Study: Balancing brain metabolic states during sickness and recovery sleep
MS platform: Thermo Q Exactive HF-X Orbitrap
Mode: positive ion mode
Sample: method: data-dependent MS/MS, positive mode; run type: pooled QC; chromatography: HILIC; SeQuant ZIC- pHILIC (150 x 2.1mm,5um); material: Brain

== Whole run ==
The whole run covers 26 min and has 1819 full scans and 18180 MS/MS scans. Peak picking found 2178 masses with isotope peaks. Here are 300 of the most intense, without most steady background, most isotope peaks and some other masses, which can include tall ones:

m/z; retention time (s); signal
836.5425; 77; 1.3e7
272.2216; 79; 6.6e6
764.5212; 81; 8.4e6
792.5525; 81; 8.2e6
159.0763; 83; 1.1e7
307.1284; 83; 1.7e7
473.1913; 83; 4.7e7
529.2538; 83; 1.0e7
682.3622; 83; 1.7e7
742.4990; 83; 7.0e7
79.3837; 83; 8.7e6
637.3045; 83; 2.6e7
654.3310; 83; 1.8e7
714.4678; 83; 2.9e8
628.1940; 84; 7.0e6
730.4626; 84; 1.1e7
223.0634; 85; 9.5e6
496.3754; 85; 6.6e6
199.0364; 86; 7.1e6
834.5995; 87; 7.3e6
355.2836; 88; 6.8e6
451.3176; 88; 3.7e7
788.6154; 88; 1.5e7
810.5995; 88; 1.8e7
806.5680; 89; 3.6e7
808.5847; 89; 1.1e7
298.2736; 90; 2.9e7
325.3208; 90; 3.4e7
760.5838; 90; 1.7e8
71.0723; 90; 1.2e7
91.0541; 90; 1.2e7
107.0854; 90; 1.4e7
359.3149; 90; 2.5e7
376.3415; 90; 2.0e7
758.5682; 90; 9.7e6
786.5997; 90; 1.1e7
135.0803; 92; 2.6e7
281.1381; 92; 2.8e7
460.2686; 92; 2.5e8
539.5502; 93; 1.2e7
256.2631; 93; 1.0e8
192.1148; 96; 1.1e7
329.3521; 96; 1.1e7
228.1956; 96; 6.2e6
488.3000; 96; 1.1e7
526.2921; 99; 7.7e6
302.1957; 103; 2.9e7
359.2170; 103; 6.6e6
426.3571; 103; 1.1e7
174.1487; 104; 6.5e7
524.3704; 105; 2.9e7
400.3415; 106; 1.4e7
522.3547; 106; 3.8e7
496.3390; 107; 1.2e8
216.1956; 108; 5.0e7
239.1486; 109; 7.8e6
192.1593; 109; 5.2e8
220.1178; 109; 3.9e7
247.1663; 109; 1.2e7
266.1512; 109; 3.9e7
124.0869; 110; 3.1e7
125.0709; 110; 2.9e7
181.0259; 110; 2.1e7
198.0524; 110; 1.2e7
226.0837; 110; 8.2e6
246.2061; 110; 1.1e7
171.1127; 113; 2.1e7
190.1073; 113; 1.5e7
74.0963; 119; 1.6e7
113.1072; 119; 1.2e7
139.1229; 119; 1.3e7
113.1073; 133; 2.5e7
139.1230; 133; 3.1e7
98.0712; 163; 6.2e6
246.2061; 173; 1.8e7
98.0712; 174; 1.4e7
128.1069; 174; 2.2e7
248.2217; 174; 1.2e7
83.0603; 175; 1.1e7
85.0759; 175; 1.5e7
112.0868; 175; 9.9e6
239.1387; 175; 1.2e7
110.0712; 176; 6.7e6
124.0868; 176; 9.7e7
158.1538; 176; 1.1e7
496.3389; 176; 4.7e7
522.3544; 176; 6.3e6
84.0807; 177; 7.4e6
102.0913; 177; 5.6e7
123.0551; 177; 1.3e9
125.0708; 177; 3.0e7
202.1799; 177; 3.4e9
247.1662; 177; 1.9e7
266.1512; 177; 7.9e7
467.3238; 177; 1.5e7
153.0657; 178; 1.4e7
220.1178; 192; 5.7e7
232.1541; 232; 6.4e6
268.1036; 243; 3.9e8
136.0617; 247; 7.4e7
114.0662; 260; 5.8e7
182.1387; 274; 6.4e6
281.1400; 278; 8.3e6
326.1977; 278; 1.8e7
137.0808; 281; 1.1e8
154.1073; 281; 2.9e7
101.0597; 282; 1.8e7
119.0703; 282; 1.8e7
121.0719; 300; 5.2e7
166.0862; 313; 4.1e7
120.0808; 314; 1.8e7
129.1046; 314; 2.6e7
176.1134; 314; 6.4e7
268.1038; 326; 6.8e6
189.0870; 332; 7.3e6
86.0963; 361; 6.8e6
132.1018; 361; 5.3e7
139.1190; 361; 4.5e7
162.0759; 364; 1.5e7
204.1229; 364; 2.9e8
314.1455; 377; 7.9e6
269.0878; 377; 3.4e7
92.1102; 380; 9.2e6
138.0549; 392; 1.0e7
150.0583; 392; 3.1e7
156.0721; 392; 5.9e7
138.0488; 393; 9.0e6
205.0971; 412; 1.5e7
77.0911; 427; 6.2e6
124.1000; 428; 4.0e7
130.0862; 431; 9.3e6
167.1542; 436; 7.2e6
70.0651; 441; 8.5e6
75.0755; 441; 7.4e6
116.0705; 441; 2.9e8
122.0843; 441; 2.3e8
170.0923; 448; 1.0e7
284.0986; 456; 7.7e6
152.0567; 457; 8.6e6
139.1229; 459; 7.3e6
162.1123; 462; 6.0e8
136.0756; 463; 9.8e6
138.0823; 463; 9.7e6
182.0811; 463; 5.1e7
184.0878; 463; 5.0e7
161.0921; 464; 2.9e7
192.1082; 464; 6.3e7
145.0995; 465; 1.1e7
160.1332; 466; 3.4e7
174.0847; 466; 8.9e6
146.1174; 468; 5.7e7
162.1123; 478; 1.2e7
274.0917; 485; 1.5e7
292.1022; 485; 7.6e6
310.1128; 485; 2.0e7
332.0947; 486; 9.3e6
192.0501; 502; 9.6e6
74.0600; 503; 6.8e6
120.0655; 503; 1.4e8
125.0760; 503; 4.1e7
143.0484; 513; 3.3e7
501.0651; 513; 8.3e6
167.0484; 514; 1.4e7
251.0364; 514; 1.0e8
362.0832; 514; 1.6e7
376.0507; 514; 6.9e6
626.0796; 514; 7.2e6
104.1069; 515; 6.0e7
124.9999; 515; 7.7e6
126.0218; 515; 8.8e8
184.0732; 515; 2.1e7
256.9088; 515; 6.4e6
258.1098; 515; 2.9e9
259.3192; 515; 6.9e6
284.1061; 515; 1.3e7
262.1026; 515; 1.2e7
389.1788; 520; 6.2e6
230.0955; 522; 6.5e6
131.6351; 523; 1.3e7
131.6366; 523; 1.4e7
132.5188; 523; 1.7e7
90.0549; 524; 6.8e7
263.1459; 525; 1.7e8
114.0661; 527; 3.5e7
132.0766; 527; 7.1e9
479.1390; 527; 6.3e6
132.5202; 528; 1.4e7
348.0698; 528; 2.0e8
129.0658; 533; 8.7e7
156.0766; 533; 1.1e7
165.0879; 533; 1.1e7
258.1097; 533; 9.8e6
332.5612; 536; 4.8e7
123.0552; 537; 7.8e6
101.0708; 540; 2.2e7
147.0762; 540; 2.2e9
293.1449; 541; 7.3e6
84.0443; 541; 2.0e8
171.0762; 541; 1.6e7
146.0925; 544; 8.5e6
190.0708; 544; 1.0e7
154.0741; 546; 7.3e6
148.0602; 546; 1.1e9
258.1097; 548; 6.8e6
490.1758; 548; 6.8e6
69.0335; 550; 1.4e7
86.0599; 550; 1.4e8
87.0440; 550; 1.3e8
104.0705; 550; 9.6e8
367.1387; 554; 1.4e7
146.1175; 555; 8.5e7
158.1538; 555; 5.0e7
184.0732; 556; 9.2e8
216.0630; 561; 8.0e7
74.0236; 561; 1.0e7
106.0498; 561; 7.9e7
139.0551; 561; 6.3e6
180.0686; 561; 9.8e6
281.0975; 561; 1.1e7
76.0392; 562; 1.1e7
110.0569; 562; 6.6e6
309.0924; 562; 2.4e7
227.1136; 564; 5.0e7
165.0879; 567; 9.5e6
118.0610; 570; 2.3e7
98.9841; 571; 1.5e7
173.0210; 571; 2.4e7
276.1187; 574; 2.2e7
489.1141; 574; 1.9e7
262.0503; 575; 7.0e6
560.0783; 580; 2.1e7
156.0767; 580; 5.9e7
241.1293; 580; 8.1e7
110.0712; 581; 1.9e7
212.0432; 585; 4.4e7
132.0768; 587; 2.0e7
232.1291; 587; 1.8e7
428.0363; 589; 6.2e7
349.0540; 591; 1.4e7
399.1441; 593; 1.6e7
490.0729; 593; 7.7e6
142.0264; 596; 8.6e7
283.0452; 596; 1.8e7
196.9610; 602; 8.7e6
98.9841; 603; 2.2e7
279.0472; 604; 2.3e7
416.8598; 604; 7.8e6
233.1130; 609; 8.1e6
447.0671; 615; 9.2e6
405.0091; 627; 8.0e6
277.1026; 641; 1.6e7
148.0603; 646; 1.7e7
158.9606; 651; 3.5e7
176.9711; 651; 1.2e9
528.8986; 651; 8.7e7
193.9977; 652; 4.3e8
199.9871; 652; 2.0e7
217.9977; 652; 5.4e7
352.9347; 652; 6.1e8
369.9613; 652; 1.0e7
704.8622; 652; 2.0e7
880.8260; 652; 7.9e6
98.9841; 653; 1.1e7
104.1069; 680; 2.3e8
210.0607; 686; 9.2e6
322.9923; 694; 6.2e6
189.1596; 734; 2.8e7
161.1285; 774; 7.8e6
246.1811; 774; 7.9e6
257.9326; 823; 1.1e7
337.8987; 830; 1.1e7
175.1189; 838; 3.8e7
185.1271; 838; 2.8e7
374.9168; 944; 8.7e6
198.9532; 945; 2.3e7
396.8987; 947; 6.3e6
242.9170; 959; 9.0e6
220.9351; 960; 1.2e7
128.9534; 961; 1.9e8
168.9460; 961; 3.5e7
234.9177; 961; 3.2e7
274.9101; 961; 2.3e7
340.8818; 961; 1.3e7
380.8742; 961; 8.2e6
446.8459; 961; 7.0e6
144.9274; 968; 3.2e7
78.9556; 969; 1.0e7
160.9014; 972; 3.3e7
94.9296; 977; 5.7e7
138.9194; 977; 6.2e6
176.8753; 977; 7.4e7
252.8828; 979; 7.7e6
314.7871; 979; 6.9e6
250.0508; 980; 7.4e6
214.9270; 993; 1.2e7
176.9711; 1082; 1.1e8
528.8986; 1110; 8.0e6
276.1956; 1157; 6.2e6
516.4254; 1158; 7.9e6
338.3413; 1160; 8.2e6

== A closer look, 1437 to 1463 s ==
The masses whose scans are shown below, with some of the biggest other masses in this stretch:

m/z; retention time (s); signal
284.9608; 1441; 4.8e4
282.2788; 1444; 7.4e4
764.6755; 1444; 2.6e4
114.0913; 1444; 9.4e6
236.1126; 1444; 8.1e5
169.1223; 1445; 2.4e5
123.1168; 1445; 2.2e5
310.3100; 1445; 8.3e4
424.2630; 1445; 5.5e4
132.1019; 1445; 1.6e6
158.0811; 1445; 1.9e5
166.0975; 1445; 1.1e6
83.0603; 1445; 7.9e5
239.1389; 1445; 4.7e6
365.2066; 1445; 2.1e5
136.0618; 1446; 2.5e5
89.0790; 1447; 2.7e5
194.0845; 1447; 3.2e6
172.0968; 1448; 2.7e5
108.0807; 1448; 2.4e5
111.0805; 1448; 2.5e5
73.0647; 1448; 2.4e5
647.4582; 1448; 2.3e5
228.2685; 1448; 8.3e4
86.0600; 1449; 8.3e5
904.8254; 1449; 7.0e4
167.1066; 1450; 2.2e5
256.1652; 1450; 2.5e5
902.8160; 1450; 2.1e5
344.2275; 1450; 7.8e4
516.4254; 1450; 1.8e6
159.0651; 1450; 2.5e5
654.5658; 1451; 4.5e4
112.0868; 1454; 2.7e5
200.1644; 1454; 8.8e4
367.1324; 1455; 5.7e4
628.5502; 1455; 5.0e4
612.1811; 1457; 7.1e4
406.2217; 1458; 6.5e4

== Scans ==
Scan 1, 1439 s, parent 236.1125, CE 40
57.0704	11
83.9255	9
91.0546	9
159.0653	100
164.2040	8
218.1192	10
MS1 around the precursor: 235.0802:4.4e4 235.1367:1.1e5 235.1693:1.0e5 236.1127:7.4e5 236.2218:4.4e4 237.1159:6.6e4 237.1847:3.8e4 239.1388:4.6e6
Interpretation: [M+NH4]+ of C9H14O6, probably triacetin, CC(=O)OCC(COC(C)=O)OC(C)=O. (p = 0.84).
Fragment ions:
- m/z 57.0704 C4H9+
- m/z 91.0546 C7H7+
- m/z 159.0653 C7H11O4+ loss of C2H7NO2
Chance of each structure for C9H14O6 [M+NH4]+:
- 84% triacetin, CC(=O)OCC(COC(C)=O)OC(C)=O
- 4% 1,1-diacetyloxypropan-2-yl acetate, CC(=O)OC(C)C(OC(C)=O)OC(C)=O
- 12% none of these

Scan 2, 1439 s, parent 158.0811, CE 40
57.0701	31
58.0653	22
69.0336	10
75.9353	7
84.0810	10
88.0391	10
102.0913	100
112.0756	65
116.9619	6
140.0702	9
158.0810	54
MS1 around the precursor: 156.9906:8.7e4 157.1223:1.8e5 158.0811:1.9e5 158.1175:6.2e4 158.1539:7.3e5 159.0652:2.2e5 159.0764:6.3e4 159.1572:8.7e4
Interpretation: C7H12NO3+; most likely C7H11NO3 as [M+H]+. No structure assigned. (p = 0.78) The spectrum may be mixed.
Fragment ions:
- m/z 57.0701 C4H9+
- m/z 58.0653 C3H8N+
- m/z 69.0336 C4H5O+ loss of C3H7NO2
- m/z 84.0810 C5H10N+ loss of C2H2O3
- m/z 88.0391 C3H6NO2+ loss of C4H6O
- m/z 102.0913 C5H12NO+ loss of C2O2
- m/z 112.0756 C6H10NO+ loss of CH2O2
- m/z 140.0702 C7H10NO2+ loss of H2O
- m/z 158.0810 C7H12NO3+ (precursor)

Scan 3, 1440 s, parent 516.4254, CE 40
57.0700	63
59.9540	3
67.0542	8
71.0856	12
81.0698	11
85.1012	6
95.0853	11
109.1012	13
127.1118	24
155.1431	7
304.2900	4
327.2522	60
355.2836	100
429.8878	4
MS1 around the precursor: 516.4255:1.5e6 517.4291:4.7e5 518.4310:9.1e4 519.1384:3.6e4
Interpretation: C29H58NO6+; most likely C29H54O6 as [M+NH4]+. No structure assigned. (p = 0.99). Likely class: Glycerolipids.
Fragment ions:
- m/z 57.0700 C4H9+
- m/z 67.0542 C5H7+
- m/z 71.0856 C5H11+
- m/z 81.0698 C6H9+
- m/z 85.1012 C6H13+
- m/z 95.0853 C7H11+
- m/z 109.1012 C8H13+
- m/z 127.1118 C8H15O+
- m/z 155.1431 C10H19O+
- m/z 327.2522 C19H35O4+
- m/z 355.2836 C21H39O4+

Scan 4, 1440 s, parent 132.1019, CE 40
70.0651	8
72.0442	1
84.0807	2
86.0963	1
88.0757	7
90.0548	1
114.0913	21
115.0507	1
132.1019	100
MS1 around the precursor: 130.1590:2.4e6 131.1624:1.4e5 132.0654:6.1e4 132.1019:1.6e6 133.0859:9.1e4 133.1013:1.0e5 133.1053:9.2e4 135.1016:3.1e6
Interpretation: Formula C6H13NO2, ion [M+H]+. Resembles 4-(2-Hydroxyethyl)morpholine (OCCN1CCOCC1) but not peak for peak; possibly an isomer.
Fragment ions:
- m/z 70.0651 C4H8N+ loss of C2H6O2
- m/z 84.0807 C5H10N+ loss of CH4O2
- m/z 86.0963 C5H12N+ loss of CH2O2
- m/z 88.0757 C4H10NO+ loss of C2H4O
- m/z 114.0913 C6H12NO+ loss of H2O
- m/z 132.1019 C6H14NO2+ (precursor)

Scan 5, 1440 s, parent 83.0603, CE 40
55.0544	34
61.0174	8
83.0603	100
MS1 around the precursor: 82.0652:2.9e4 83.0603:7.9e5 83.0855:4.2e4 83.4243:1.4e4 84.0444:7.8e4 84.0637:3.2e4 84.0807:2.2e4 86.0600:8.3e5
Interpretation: The ion is C4H7N2+. A better scan would help confirm this.

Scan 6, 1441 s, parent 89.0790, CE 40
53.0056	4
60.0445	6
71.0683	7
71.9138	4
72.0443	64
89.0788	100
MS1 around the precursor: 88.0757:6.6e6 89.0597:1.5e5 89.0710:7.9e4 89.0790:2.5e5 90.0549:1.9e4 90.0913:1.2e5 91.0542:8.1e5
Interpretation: C4H10NO+; most likely C4H9NO as [M+H]+. No structure assigned. What was isolated is the M+1 isotope of that ion. (p = 0.91)

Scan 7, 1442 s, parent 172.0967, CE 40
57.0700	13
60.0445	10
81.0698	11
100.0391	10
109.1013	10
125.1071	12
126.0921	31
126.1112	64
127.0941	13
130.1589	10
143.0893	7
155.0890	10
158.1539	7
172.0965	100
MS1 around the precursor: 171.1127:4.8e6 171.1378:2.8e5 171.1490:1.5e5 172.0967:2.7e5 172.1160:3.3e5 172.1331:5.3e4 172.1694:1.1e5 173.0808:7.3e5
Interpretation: The ion is C8H14NO3+. The spectrum may be mixed.

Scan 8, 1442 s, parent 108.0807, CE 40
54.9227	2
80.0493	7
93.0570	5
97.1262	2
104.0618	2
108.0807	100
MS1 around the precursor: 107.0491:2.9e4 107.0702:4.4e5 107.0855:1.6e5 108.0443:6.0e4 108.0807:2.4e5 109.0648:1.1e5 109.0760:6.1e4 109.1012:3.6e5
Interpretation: C7H10N+; most likely C7H9N as [M+H]+. No structure assigned. (p = 0.85).
Fragment ions:
- m/z 80.0493 C5H6N+ loss of C2H4
- m/z 93.0570 C6H7N+•
- m/z 108.0807 C7H10N+ (precursor)
Chance of each structure for C7H9N [M+H]+:
- 41% 3-ethylpyridine, CCc1cccnc1
- 16% 2-ethylpyridine, CCc1ccccn1
- 8% 2,4-Lutidine, Cc1ccnc(C)c1
- 35% none of these

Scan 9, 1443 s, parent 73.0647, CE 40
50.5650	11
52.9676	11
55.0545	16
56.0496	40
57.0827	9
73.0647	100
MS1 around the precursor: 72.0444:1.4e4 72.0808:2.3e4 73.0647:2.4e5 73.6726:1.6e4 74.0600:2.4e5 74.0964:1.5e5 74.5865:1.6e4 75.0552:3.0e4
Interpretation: The ion is C4H9O+. A better scan would help confirm this.

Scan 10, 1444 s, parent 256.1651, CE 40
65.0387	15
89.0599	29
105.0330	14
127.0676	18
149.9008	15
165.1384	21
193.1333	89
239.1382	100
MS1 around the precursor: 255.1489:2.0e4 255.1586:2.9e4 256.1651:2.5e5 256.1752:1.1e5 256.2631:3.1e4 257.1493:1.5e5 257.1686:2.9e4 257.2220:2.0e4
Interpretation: C12H22N3O3+; most likely C12H18N2O3 as [M+NH4]+. No structure assigned. (p = 0.89).
Fragment ions:
- m/z 65.0387 C5H5+
- m/z 105.0330 C7H5O+
- m/z 165.1384 C10H17N2+ loss of C2H5NO3
- m/z 193.1333 C11H17N2O+ loss of CH5NO2
- m/z 239.1382 C12H19N2O3+ loss of NH3

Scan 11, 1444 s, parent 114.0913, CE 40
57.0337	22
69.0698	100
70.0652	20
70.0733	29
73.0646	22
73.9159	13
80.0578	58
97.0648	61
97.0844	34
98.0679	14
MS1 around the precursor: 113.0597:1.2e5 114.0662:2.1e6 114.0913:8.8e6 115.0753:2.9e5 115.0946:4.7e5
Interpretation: C6H12NO+; most likely C6H11NO as [M+H]+. No structure assigned. (p = 0.86).
Fragment ions:
- m/z 57.0337 C3H5O+ loss of C3H7N
- m/z 69.0698 C5H9+ loss of CH3NO
- m/z 70.0652 C4H8N+ loss of C2H4O
- m/z 73.0646 C4H9O+ loss of C2H3N
- m/z 97.0648 C6H9O+ loss of NH3

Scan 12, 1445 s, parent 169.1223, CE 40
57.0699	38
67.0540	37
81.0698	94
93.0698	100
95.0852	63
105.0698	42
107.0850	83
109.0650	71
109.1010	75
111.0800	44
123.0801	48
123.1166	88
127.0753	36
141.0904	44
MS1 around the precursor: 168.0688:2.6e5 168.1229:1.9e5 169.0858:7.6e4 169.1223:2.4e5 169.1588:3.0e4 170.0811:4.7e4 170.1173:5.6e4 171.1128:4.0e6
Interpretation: The ion is C10H17O2+. (p = 1.00).
Fragment ions:
- m/z 57.0699 C4H9+
- m/z 67.0540 C5H7+
- m/z 81.0698 C6H9+ loss of C4H8O2
- m/z 93.0698 C7H9+ loss of C3H8O2
- m/z 95.0852 C7H11+ loss of C3H6O2
- m/z 105.0698 C8H9+
- m/z 107.0850 C8H11+ loss of C2H6O2
- m/z 109.0650 C7H9O+ loss of C3H8O
- m/z 109.1010 C8H13+ loss of C2H4O2
- m/z 111.0800 C7H11O+ loss of C3H6O
- m/z 123.0801 C8H11O+ loss of C2H6O
- m/z 123.1166 C9H15+ loss of CH2O2
- m/z 127.0753 C7H11O2+ loss of C3H6
- m/z 141.0904 C8H13O2+ loss of C2H4

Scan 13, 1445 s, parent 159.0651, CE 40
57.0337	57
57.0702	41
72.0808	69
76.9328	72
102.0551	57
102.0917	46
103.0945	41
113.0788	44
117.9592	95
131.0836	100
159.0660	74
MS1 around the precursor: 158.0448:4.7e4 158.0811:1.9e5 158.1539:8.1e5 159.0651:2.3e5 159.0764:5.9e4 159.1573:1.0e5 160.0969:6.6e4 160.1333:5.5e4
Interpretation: Tentative composition C7H11O4+. The spectrum may be mixed.

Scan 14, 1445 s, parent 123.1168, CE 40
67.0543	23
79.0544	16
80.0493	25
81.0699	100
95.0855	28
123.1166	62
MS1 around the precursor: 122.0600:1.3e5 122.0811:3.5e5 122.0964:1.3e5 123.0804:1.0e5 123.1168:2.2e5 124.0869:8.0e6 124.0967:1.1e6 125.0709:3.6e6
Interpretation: The ion is C9H15+. (p = 1.00).
Fragment ions:
- m/z 67.0543 C5H7+ loss of C4H8
- m/z 79.0544 C6H7+ loss of C3H8
- m/z 81.0699 C6H9+ loss of C3H6
- m/z 95.0855 C7H11+ loss of C2H4
- m/z 123.1166 C9H15+ (precursor)

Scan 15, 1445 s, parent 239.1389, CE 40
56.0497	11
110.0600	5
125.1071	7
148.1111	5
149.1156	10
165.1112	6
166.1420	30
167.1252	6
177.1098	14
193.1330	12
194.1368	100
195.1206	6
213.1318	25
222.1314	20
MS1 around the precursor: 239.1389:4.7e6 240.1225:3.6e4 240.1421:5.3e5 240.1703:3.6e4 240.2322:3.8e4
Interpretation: The ion is C12H19N2O3+. This ion alone may not settle the call. Some main peaks are unassigned, so the spectrum may be mixed.

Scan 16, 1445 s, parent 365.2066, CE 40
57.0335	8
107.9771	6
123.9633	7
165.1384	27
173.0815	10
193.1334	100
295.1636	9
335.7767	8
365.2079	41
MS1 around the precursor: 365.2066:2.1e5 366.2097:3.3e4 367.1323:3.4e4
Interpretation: Low-mass fragments fit 165.1384 C10H17N2+, 57.0335 C3H5O+. No formula scored well. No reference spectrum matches.

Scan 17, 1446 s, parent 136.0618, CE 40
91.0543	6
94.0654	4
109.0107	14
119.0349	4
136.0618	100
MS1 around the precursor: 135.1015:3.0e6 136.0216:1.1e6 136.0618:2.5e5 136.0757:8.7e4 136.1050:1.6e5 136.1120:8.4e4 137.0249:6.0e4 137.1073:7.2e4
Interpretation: The ion is C5H6N5+. The spectrum may be mixed.

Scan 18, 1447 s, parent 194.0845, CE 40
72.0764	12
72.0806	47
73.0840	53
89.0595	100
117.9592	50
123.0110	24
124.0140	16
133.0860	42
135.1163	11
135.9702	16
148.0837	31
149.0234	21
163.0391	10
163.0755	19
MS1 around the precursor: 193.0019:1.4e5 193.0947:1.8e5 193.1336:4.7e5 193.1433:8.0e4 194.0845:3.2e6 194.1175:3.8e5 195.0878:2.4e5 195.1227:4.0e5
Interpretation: Tentative composition C7H16NO3S+. Some main peaks are unassigned, so the spectrum may be mixed.

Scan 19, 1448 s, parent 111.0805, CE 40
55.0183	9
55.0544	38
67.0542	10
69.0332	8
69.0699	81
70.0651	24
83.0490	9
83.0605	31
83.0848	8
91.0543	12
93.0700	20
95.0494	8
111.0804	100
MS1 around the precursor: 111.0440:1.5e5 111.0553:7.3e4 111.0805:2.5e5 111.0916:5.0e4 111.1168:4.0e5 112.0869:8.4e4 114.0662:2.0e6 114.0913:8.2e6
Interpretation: Mass differences fit C2H2O to 69.0699. Low-mass fragments fit 95.0494 C6H7O+, 93.0700 C7H9+, 83.0605 C4H7N2+, 83.0490 C5H7O+, 70.0651 C4H8N+, 69.0699 C5H9+, 69.0332 C4H5O+, 67.0542 C5H7+, 55.0544 C4H7+, 55.0183 C3H3O+. Commonly read as 70.0651 (proline immonium), though other structures fit. No formula scored well. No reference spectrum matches. The spectrum may be mixed.

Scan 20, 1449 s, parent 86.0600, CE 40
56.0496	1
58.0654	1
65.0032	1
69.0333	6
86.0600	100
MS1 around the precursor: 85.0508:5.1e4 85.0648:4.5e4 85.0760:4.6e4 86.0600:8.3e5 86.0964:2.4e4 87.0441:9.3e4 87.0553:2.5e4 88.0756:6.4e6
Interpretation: The ion is C4H8NO+. Possibly formed in the source. (p = 1.00).
Fragment ions:
- m/z 56.0496 C3H6N+ loss of CH2O
- m/z 58.0654 C3H8N+ loss of CO
- m/z 69.0333 C4H5O+ loss of NH3
- m/z 86.0600 C4H8NO+ (precursor)

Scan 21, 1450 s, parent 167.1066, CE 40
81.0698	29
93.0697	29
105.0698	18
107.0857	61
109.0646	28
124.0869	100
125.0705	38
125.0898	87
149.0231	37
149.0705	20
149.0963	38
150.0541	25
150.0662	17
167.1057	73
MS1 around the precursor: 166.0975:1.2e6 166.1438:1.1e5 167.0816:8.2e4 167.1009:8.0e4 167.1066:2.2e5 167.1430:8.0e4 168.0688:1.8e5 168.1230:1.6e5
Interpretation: The ion is C10H15O2+. The spectrum may be mixed.

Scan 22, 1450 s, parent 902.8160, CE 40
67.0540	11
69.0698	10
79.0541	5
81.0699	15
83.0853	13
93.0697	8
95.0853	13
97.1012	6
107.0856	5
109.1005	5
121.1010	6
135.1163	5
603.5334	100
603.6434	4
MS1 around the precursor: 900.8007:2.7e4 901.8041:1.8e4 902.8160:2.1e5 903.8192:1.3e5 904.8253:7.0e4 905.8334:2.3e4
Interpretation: Level 3: TG 54:3 | C57H104O6 | [M+NH4]+. Only the total of carbons and double bonds is known.
Fragment ions:
- m/z 67.0540 C5H7+
- m/z 69.0698 C5H9+
- m/z 79.0541 C6H7+
- m/z 81.0699 C6H9+
- m/z 83.0853 C6H11+
- m/z 93.0697 C7H9+
- m/z 95.0853 C7H11+
- m/z 97.1012 C7H13+
- m/z 107.0856 C8H11+
- m/z 109.1005 C8H13+
- m/z 121.1010 C9H13+
- m/z 135.1163 C10H15+
- m/z 603.5334 C39H71O4+
- m/z 603.6434 C42H83O+

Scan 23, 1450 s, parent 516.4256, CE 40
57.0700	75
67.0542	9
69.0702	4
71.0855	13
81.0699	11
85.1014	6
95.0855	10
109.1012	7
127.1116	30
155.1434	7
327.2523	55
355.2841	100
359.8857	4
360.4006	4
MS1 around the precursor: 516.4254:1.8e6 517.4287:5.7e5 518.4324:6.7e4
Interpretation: C29H58NO6+; most likely C29H54O6 as [M+NH4]+. No structure assigned. (p = 0.99). Likely class: Glycerolipids.
Fragment ions:
- m/z 57.0700 C4H9+
- m/z 67.0542 C5H7+
- m/z 71.0855 C5H11+
- m/z 81.0699 C6H9+
- m/z 85.1014 C6H13+
- m/z 95.0855 C7H11+
- m/z 109.1012 C8H13+
- m/z 127.1116 C8H15O+
- m/z 155.1434 C10H19O+
- m/z 327.2523 C19H35O4+
- m/z 355.2841 C21H39O4+

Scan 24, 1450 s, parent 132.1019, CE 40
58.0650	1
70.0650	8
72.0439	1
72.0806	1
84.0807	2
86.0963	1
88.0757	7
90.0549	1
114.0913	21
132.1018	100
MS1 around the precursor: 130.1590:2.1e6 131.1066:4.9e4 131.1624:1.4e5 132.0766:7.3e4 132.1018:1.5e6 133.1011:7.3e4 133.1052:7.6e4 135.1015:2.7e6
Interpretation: Level 3: C6H13NO2 | [M+H]+ | 4-(2-Hydroxyethyl)morpholine or isomer | OCCN1CCOCC1.
Fragment ions:
- m/z 70.0650 C4H8N+ loss of C2H6O2
- m/z 84.0807 C5H10N+ loss of CH4O2
- m/z 86.0963 C5H12N+ loss of CH2O2
- m/z 88.0757 C4H10NO+ loss of C2H4O
- m/z 114.0913 C6H12NO+ loss of H2O
- m/z 132.1018 C6H14NO2+ (precursor)

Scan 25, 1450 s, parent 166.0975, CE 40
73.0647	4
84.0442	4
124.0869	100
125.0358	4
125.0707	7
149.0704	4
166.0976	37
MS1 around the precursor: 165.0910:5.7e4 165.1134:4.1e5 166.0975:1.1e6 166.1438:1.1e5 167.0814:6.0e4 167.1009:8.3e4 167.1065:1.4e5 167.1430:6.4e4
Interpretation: The ion is C8H12N3O+. (p = 0.99).
Fragment ions:
- m/z 73.0647 C4H9O+ loss of C4H3N3
- m/z 124.0869 C6H10N3+ loss of C2H2O
- m/z 125.0707 C6H9N2O+ loss of C2H3N
- m/z 149.0704 C8H9N2O+ loss of NH3
- m/z 166.0976 C8H12N3O+ (precursor)

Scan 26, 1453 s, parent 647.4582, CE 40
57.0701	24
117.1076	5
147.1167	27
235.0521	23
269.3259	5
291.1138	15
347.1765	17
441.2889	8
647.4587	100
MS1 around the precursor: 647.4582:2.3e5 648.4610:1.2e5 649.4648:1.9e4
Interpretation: C42H64O3P+; most likely C42H63O3P as [M+H]+. No structure assigned. (p = 0.94). Likely class: Benzene and substituted derivatives.
Fragment ions:
- m/z 57.0701 C4H9+
- m/z 147.1167 C11H15+
- m/z 235.0521 C12H12O3P+
- m/z 291.1138 C16H20O3P+
- m/z 347.1765 C20H28O3P+
- m/z 647.4587 C42H64O3P+ (precursor)

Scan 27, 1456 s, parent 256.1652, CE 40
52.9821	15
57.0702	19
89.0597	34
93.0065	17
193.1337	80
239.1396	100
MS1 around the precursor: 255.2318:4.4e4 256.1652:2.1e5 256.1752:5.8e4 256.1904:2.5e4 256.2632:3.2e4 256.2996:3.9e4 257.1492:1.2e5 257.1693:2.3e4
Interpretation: C12H22N3O3+; most likely C12H18N2O3 as [M+NH4]+. No structure assigned. (p = 0.86).
Fragment ions:
- m/z 57.0702 C4H9+
- m/z 193.1337 C11H17N2O+ loss of CH5NO2
- m/z 239.1396 C12H19N2O3+ loss of NH3

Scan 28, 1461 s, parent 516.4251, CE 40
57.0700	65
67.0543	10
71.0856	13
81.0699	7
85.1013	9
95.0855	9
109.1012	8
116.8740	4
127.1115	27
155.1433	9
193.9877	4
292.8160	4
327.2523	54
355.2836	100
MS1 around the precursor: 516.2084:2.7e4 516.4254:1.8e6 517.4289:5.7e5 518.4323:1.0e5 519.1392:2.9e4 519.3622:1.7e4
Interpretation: C29H58NO6+; most likely C29H54O6 as [M+NH4]+. No structure assigned. (p = 0.98). Likely class: Glycerolipids.
Fragment ions:
- m/z 57.0700 C4H9+
- m/z 67.0543 C5H7+
- m/z 71.0856 C5H11+
- m/z 81.0699 C6H9+
- m/z 85.1013 C6H13+
- m/z 95.0855 C7H11+
- m/z 109.1012 C8H13+
- m/z 127.1115 C8H15O+
- m/z 155.1433 C10H19O+
- m/z 327.2523 C19H35O4+
- m/z 355.2836 C21H39O4+

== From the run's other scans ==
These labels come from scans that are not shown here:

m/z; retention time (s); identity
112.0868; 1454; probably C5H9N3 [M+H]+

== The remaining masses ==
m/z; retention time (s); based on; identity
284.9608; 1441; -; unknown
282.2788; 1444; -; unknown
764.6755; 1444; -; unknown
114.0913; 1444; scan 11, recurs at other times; probably C6H11NO [M+H]+ (perhaps background, or a peak's tail)
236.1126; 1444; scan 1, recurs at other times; likely triacetin, C9H14O6 [M+NH4]+ (perhaps background, or a peak's tail)
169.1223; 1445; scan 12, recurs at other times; C10H17O2+ (perhaps background, or a peak's tail)
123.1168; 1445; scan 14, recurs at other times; C9H15+ (perhaps background, or a peak's tail)
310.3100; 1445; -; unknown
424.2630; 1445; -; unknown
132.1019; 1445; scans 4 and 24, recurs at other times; tentatively 4-(2-Hydroxyethyl)morpholine or an isomer, C6H13NO2 [M+H]+, usually a lab contaminant (perhaps background, or a peak's tail)
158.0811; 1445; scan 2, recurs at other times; probably C7H11NO3 [M+H]+ (the spectrum may be mixed) (perhaps background, or a peak's tail)
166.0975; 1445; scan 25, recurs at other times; C8H12N3O+ (perhaps background, or a peak's tail)
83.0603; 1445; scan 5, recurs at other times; probably C4H7N2+ (perhaps background, or a peak's tail)
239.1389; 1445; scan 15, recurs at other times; probably C12H19N2O3+ (the spectrum may be mixed) (perhaps background, or a peak's tail)
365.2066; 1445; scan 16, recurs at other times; unknown (perhaps background, or a peak's tail)
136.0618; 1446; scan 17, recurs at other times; probably C5H6N5+ (the spectrum may be mixed) (perhaps background, or a peak's tail)
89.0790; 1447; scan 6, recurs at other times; perhaps an isotope peak of C4H10NO+ (perhaps background, or a peak's tail)
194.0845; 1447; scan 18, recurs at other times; tentatively C7H16NO3S+ (the spectrum may be mixed) (perhaps background, or a peak's tail)
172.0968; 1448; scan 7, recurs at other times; probably C8H14NO3+ (the spectrum may be mixed) (perhaps background, or a peak's tail)
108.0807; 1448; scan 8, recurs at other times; probably C7H9N [M+H]+ (perhaps background, or a peak's tail)
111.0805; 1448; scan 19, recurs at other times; unknown (perhaps background, or a peak's tail)
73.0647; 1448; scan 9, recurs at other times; probably C4H9O+ (perhaps background, or a peak's tail)
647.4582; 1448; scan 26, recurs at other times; probably C42H63O3P [M+H]+ (perhaps background, or a peak's tail)
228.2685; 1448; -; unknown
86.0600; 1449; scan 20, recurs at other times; C4H8NO+ (perhaps background, or a peak's tail)
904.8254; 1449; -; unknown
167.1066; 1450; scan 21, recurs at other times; probably C10H15O2+ (the spectrum may be mixed) (perhaps background, or a peak's tail)
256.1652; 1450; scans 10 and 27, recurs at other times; probably C12H18N2O3 [M+NH4]+ (perhaps background, or a peak's tail)
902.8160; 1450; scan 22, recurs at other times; TG 54:3, C57H104O6 [M+NH4]+ (perhaps background, or a peak's tail)
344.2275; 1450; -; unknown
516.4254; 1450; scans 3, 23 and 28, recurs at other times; probably C29H54O6 [M+NH4]+ (perhaps background, or a peak's tail)
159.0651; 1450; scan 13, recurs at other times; tentatively C7H11O4+ (the spectrum may be mixed) (perhaps background, or a peak's tail)
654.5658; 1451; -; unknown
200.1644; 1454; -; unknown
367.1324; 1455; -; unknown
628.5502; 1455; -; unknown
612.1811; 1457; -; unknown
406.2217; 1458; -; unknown